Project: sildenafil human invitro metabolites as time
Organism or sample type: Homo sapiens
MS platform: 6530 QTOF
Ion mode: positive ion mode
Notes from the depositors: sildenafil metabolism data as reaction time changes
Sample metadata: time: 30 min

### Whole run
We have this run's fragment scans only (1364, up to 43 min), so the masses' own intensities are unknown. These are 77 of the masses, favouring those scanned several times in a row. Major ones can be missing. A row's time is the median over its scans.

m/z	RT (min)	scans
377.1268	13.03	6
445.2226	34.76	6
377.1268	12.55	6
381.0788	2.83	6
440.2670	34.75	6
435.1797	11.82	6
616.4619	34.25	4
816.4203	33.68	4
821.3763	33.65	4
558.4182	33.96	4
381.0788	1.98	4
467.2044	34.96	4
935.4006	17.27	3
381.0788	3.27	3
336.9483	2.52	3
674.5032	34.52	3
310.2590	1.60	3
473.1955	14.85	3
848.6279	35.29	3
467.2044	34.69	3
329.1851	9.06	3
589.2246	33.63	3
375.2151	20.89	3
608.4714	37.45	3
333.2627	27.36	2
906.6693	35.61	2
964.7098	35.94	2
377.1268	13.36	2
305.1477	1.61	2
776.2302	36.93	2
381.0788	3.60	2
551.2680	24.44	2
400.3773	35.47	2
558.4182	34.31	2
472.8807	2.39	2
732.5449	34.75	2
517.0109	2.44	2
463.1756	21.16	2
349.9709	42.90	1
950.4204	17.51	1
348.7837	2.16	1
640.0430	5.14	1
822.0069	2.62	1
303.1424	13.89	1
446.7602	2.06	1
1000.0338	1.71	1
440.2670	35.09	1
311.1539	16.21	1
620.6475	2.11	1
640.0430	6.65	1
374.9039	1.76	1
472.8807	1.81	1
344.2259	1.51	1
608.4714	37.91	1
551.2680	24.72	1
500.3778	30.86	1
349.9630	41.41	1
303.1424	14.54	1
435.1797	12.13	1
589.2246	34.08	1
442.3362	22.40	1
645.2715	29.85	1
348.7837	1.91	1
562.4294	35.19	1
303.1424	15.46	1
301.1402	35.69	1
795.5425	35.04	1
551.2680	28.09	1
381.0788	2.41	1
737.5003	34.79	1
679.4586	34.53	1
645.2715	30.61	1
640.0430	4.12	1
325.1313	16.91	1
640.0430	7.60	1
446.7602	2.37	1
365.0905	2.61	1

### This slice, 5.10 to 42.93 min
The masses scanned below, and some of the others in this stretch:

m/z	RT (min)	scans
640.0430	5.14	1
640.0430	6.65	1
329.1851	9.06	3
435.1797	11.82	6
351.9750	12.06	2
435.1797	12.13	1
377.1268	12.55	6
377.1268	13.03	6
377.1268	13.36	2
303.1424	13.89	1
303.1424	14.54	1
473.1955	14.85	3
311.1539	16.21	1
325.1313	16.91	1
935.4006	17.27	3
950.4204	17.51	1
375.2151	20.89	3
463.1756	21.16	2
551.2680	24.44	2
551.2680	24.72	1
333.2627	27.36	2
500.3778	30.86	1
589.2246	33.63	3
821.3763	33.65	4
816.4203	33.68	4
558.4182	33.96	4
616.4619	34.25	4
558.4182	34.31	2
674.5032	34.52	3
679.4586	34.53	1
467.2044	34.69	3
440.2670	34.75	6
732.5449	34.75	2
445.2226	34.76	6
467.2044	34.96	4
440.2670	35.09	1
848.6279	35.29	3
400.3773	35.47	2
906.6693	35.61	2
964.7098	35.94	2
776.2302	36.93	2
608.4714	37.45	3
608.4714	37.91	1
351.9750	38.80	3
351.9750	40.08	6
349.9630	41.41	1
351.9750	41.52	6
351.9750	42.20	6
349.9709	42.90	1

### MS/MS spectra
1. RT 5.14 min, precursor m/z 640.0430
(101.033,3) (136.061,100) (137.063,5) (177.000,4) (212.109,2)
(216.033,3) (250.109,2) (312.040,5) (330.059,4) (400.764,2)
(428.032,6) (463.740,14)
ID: Tentatively Nc1ncnc2c1ncn2C1OC(COP(=O)(O)OP(=O)(O)OCC(O)C(O)C(O)C=O)C(O)C1OP(=O)(O)O or a related isomer (C15H24N5O17P3, [M+H]+). (p = 0.52). Class: Purine nucleotides.
Structure candidates for C15H24N5O17P3 [M+H]+, most likely first: Nc1ncnc2c1ncn2C1OC(COP(=O)(O)OP(=O)(O)OCC(O)C(O)C(O)C=O)C(O)C1OP(=O)(O)O (6%); Nc1ncnc2c1ncn2C1OC(COP(=O)(O)OP(=O)(O)OCC2OC(O)C(O)C2O)C(O)C1OP(=O)(O)O (5%); ADP-ribose 2'-phosphate, Nc1ncnc2c1ncn2C1OC(COP(=O)(O)OP(=O)(O)OC2OC(CO)C(O)C2O)C(O)C1OP(=O)(O)O (3%); none of these (86%)

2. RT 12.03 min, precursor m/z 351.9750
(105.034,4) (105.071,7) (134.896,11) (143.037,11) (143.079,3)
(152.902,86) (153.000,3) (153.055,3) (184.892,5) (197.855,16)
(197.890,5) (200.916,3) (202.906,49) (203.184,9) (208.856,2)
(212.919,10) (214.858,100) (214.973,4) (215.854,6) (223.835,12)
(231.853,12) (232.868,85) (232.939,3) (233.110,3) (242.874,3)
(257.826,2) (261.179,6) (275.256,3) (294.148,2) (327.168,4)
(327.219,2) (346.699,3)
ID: Likely inorganic or metal-containing ion. (p = 0.80)

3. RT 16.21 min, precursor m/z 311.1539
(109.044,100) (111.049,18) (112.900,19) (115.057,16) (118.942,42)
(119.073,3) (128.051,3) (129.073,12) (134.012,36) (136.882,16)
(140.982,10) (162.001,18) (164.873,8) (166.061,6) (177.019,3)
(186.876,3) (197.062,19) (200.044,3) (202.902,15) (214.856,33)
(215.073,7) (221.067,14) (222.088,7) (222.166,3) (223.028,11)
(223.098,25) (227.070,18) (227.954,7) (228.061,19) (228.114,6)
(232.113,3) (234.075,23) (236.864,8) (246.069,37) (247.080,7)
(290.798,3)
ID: [M+H]+ of C19H19FN2O; best candidate, uncertain: N-desmethyl-citalopram, CNCCCC1(c2ccc(F)cc2)OCc2cc(C#N)ccc21. Much of the strong signal is not assigned to this ion.

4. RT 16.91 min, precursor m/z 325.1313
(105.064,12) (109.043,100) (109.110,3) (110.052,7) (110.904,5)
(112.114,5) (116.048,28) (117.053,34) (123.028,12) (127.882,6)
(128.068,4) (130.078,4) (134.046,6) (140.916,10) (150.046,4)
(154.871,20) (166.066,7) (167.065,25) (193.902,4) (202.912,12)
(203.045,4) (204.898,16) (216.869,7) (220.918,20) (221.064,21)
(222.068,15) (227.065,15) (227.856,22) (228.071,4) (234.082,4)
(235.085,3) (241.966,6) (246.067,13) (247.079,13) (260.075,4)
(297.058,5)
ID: Best ion formula, uncertain: C19H18FN2O2+. This scan alone may not settle the call. Much of the strong signal is not assigned to this ion.

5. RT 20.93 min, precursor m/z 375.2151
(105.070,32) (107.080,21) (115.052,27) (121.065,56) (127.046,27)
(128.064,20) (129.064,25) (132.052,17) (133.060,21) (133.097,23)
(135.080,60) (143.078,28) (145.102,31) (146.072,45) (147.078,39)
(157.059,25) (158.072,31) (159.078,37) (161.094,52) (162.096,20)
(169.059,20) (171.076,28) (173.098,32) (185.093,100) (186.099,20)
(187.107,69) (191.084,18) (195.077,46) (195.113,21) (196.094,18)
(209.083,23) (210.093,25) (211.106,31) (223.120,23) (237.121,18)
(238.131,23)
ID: Assigned product ions: 145.102 C11H13+, 135.080 C9H11O+, 121.065 C8H9O+, 105.070 C8H9+. The ion is C22H31O5+. Much of the strong signal is not assigned to this ion.

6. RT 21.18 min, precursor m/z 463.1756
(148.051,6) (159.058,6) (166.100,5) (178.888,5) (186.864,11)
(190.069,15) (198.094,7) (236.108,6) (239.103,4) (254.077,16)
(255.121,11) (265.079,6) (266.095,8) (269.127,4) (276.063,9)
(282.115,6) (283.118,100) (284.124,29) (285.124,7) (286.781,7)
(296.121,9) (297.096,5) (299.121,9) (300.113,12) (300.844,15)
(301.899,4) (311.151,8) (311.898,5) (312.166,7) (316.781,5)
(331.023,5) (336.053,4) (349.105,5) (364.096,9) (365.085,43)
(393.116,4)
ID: Best ion formula, uncertain: C20H27N6O5S+. This scan alone may not settle the call. (p = 0.72).
Structure candidates for C20H26N6O5S [M+H]+, most likely first: CCCc1nc(C)c2c(=O)[nH]c(-c3cc(S(=O)(=O)NCCNC=O)ccc3OCC)nn12 (in silico) (13%); none of these (87%)

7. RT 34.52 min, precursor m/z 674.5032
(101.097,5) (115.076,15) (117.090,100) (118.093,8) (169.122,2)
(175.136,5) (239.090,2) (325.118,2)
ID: [M+NH4]+ of C33H68O12; best candidate, uncertain: PPG (11), CC(O)COC(C)COC(C)COC(C)COC(C)COC(C)COC(C)COC(C)COC(C)COC(C)COC(C)CO. (p = 0.66). Class: Organooxygen compounds. This scan alone may not settle the call.
Structure candidates for C33H68O12 [M+NH4]+, most likely first: PPG (11), CC(O)COC(C)COC(C)COC(C)COC(C)COC(C)COC(C)COC(C)COC(C)COC(C)COC(C)CO (66%); none of these (34%)

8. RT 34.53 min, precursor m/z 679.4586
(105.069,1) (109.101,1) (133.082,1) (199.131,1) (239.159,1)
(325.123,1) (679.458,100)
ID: Comes out with scan 7, and the two masses fit one molecule, C33H68O12, as [M+NH4]+ there and [M+Na]+ here. So this ion is probably C33H68NaO12+.

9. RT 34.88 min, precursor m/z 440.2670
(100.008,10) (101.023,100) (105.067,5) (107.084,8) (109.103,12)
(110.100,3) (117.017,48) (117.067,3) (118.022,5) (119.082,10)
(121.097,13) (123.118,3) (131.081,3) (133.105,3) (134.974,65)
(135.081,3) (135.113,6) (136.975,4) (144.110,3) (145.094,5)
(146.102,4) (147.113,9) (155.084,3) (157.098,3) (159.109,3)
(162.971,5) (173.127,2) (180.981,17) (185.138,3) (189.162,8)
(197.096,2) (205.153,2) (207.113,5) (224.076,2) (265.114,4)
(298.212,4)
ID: Assigned product ions: 180.981 C4H5O6S+, 134.974 C3H3O4S+, 101.023 C4H5O3+. [M+NH4]+ of C20H38O7S; best candidate, uncertain: Docusate, CCCCC(CC)COC(=O)CC(C(=O)OCC(CC)CCCC)S(=O)(=O)O. (p = 0.61).
Structure candidates for C20H38O7S [M+NH4]+, most likely first: Docusate, CCCCC(CC)COC(=O)CC(C(=O)OCC(CC)CCCC)S(=O)(=O)O (61%); none of these (39%)

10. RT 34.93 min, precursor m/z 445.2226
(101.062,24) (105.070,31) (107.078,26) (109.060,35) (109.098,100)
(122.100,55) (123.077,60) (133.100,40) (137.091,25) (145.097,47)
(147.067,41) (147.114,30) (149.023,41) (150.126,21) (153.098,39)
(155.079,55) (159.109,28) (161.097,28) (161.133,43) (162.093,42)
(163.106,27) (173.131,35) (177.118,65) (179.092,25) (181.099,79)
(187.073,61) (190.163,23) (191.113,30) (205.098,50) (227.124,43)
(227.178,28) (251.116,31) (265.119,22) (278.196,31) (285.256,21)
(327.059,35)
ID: Comes out with scan 9, and together they fit one molecule, C20H38O7S, as [M+NH4]+ there and [M+Na]+ here. Going by this scan only: Best ion formula, uncertain: C25H33O7+. This scan alone may not settle the call. Much of the strong signal is not assigned to this ion.

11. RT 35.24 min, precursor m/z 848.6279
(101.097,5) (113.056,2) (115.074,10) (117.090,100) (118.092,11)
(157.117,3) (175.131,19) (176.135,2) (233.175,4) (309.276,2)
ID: Assigned ions: 117.090 C6H13O2+, 101.097 C6H13O+. Likely CC(O)COC(C)COC(C)COC(C)COC(C)COC(C)COC(C)COC(C)COC(C)COC(C)COC(C)COC(C)COC(C)COC(C)CO (C42H86O15, [M+NH4]+). (p = 0.76). Class: Organooxygen compounds.
Structure candidates for C42H86O15 [M+NH4]+, most likely first: CC(O)COC(C)COC(C)COC(C)COC(C)COC(C)COC(C)COC(C)COC(C)COC(C)COC(C)COC(C)COC(C)COC(C)CO (76%); none of these (24%)

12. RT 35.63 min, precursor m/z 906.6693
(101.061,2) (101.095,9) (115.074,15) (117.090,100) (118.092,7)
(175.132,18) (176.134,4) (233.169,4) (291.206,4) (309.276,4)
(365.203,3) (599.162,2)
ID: The ion is C45H96NO16+.

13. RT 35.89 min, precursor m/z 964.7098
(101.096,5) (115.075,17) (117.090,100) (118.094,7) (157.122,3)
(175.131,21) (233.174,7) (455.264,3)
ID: Fragment formulas: 233.174 C12H25O4+, 117.090 C6H13O2+, 115.075 C6H11O2+, 101.096 C6H13O+. Likely CC(O)COC(C)COC(C)COC(C)COC(C)COC(C)COC(C)COC(C)COC(C)COC(C)COC(C)COC(C)COC(C)COC(C)COC(C)COC(C)CO (C48H98O17, [M+NH4]+). (p = 0.73). Class: Organooxygen compounds.
Structure candidates for C48H98O17 [M+NH4]+, most likely first: CC(O)COC(C)COC(C)COC(C)COC(C)COC(C)COC(C)COC(C)COC(C)COC(C)COC(C)COC(C)COC(C)COC(C)COC(C)COC(C)CO (73%); none of these (27%)

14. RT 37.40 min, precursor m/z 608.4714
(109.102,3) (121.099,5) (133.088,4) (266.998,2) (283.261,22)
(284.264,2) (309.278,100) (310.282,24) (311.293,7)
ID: C32H66NO9+; most likely C32H62O9 as [M+NH4]+. No structure assigned.

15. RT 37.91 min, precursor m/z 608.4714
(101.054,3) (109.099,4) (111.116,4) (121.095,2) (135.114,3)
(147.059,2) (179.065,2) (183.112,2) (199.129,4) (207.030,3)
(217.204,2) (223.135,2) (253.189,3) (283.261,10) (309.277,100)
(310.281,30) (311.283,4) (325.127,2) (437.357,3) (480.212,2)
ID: The ion is C32H66NO9+. This scan alone may not settle the call.

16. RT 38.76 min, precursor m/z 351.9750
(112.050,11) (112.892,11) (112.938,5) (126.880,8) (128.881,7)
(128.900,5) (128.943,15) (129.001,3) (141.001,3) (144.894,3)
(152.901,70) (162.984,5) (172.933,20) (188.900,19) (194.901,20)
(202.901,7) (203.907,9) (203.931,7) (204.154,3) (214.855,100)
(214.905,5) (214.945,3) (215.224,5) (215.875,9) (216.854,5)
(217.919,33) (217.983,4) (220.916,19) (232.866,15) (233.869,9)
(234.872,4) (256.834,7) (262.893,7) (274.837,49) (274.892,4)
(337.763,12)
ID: Likely inorganic or metal-containing ion. (p = 0.65)

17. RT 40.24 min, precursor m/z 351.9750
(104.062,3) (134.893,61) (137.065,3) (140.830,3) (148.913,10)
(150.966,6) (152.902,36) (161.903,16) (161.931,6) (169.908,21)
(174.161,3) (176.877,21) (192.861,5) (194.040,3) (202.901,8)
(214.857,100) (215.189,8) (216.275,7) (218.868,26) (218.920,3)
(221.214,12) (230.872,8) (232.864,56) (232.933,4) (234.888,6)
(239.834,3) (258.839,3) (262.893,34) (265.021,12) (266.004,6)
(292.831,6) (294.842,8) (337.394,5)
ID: Likely inorganic or metal-containing ion. (p = 0.65)

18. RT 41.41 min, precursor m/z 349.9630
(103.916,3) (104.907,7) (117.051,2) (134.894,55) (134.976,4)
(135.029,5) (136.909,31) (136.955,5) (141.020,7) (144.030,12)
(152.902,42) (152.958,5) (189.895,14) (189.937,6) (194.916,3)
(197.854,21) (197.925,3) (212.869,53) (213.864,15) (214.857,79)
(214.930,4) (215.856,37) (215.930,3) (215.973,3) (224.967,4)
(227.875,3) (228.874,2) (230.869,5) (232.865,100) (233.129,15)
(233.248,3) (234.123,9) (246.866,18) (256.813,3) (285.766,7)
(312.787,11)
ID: Likely inorganic or metal-containing ion. (p = 0.65)

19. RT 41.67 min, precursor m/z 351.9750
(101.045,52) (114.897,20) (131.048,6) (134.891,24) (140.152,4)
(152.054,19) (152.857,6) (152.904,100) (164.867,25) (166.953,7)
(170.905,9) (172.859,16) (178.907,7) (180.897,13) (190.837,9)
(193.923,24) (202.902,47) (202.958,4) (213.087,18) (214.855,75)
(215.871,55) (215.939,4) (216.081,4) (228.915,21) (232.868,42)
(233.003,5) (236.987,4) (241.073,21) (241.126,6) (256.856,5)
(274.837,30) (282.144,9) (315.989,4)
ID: Likely inorganic or metal-containing ion. (p = 0.65)

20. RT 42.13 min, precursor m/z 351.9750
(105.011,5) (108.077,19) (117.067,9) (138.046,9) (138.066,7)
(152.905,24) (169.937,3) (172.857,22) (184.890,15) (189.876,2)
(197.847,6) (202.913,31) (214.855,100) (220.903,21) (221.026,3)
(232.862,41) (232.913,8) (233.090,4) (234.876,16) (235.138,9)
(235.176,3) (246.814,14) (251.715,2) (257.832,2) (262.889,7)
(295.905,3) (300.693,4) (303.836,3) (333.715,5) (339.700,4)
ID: Likely inorganic or metal-containing ion. (p = 0.65)

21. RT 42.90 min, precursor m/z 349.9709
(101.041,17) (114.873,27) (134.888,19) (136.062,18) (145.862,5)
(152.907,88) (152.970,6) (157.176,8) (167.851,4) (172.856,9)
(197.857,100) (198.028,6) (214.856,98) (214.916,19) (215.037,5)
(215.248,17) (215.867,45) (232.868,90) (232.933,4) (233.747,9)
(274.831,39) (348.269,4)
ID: Likely inorganic or metal-containing ion. (p = 0.65)

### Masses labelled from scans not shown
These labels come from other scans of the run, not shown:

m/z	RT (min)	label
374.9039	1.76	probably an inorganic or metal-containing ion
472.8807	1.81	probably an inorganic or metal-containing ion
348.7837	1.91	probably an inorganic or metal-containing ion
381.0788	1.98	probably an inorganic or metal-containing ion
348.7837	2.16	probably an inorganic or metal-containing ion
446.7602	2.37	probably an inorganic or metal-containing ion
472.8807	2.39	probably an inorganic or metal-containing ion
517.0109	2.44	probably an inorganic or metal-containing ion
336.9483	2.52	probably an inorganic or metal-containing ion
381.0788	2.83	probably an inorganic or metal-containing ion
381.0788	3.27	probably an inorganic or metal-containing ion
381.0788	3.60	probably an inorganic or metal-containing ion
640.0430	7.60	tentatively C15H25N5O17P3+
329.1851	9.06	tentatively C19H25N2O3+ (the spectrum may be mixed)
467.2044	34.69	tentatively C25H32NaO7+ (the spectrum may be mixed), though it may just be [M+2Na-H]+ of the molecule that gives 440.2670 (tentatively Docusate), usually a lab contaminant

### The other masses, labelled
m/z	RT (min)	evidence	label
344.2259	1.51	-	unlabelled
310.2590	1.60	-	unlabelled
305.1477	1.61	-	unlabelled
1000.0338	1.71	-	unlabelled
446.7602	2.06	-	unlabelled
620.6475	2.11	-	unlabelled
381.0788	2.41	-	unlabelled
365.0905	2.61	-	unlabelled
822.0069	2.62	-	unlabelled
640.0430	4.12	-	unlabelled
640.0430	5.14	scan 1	tentatively Nc1ncnc2c1ncn2C1OC(COP(=O)(O)OP(=O)(O)OCC(O)C(O)C(O)C=O)C(O)C1OP(=O)(O)O or an isomer, C15H24N5O17P3 [M+H]+
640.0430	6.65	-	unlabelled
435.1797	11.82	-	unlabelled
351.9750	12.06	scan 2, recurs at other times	probably an inorganic or metal-containing ion (perhaps background, or a peak's tail)
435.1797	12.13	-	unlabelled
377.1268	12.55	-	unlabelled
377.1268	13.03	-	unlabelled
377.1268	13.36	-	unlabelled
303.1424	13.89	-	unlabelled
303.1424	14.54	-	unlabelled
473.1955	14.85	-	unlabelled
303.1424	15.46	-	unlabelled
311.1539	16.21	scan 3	tentatively N-desmethyl-citalopram, C19H19FN2O [M+H]+ (the spectrum may be mixed)
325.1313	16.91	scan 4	tentatively C19H18FN2O2+ (the spectrum may be mixed)
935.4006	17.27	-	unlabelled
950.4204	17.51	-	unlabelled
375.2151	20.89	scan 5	probably C22H31O5+ (the spectrum may be mixed)
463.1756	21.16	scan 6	tentatively C20H27N6O5S+
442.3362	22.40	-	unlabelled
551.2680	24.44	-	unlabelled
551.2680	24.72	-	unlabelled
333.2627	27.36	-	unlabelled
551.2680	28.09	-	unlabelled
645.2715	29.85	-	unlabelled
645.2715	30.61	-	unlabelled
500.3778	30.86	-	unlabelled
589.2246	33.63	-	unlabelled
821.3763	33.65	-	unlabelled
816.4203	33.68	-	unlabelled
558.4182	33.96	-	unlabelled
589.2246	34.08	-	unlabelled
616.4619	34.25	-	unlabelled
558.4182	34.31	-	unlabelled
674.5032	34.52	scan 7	tentatively PPG (11), C33H68O12 [M+NH4]+, usually a lab contaminant
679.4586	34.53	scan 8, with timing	probably [M+Na]+ of the molecule that gives 674.5032 (tentatively PPG (11)), usually a lab contaminant
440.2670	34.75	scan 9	tentatively Docusate, C20H38O7S [M+NH4]+, usually a lab contaminant
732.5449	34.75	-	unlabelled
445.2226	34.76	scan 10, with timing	tentatively C25H33O7+ (the spectrum may be mixed), though it may just be [M+Na]+ of the molecule that gives 440.2670 (tentatively Docusate), usually a lab contaminant
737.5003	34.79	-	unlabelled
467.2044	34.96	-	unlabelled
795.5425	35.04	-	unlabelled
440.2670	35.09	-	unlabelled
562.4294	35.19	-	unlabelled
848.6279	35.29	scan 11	likely CC(O)COC(C)COC(C)COC(C)COC(C)COC(C)COC(C)COC(C)COC(C)COC(C)COC(C)COC(C)COC(C)COC(C)CO, C42H86O15 [M+NH4]+, usually a lab contaminant
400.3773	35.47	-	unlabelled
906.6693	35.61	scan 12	probably C45H96NO16+
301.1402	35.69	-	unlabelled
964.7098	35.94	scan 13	likely CC(O)COC(C)COC(C)COC(C)COC(C)COC(C)COC(C)COC(C)COC(C)COC(C)COC(C)COC(C)COC(C)COC(C)COC(C)COC(C)CO, C48H98O17 [M+NH4]+, usually a lab contaminant
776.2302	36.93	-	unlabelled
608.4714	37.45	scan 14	probably C32H62O9 [M+NH4]+
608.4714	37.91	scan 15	probably C32H66NO9+
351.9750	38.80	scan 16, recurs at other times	probably an inorganic or metal-containing ion (perhaps background, or a peak's tail)
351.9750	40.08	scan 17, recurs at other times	probably an inorganic or metal-containing ion (perhaps background, or a peak's tail)
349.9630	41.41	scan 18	probably an inorganic or metal-containing ion
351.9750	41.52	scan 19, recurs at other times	probably an inorganic or metal-containing ion (perhaps background, or a peak's tail)
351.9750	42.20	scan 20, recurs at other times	probably an inorganic or metal-containing ion (perhaps background, or a peak's tail)
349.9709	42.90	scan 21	probably an inorganic or metal-containing ion

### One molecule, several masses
- At 34.52 min, 2 masses probably come from one molecule, tentatively PPG (11) (C33H68O12), usually a lab contaminant: 674.5032 [M+NH4]+ and 679.4586 [M+Na]+.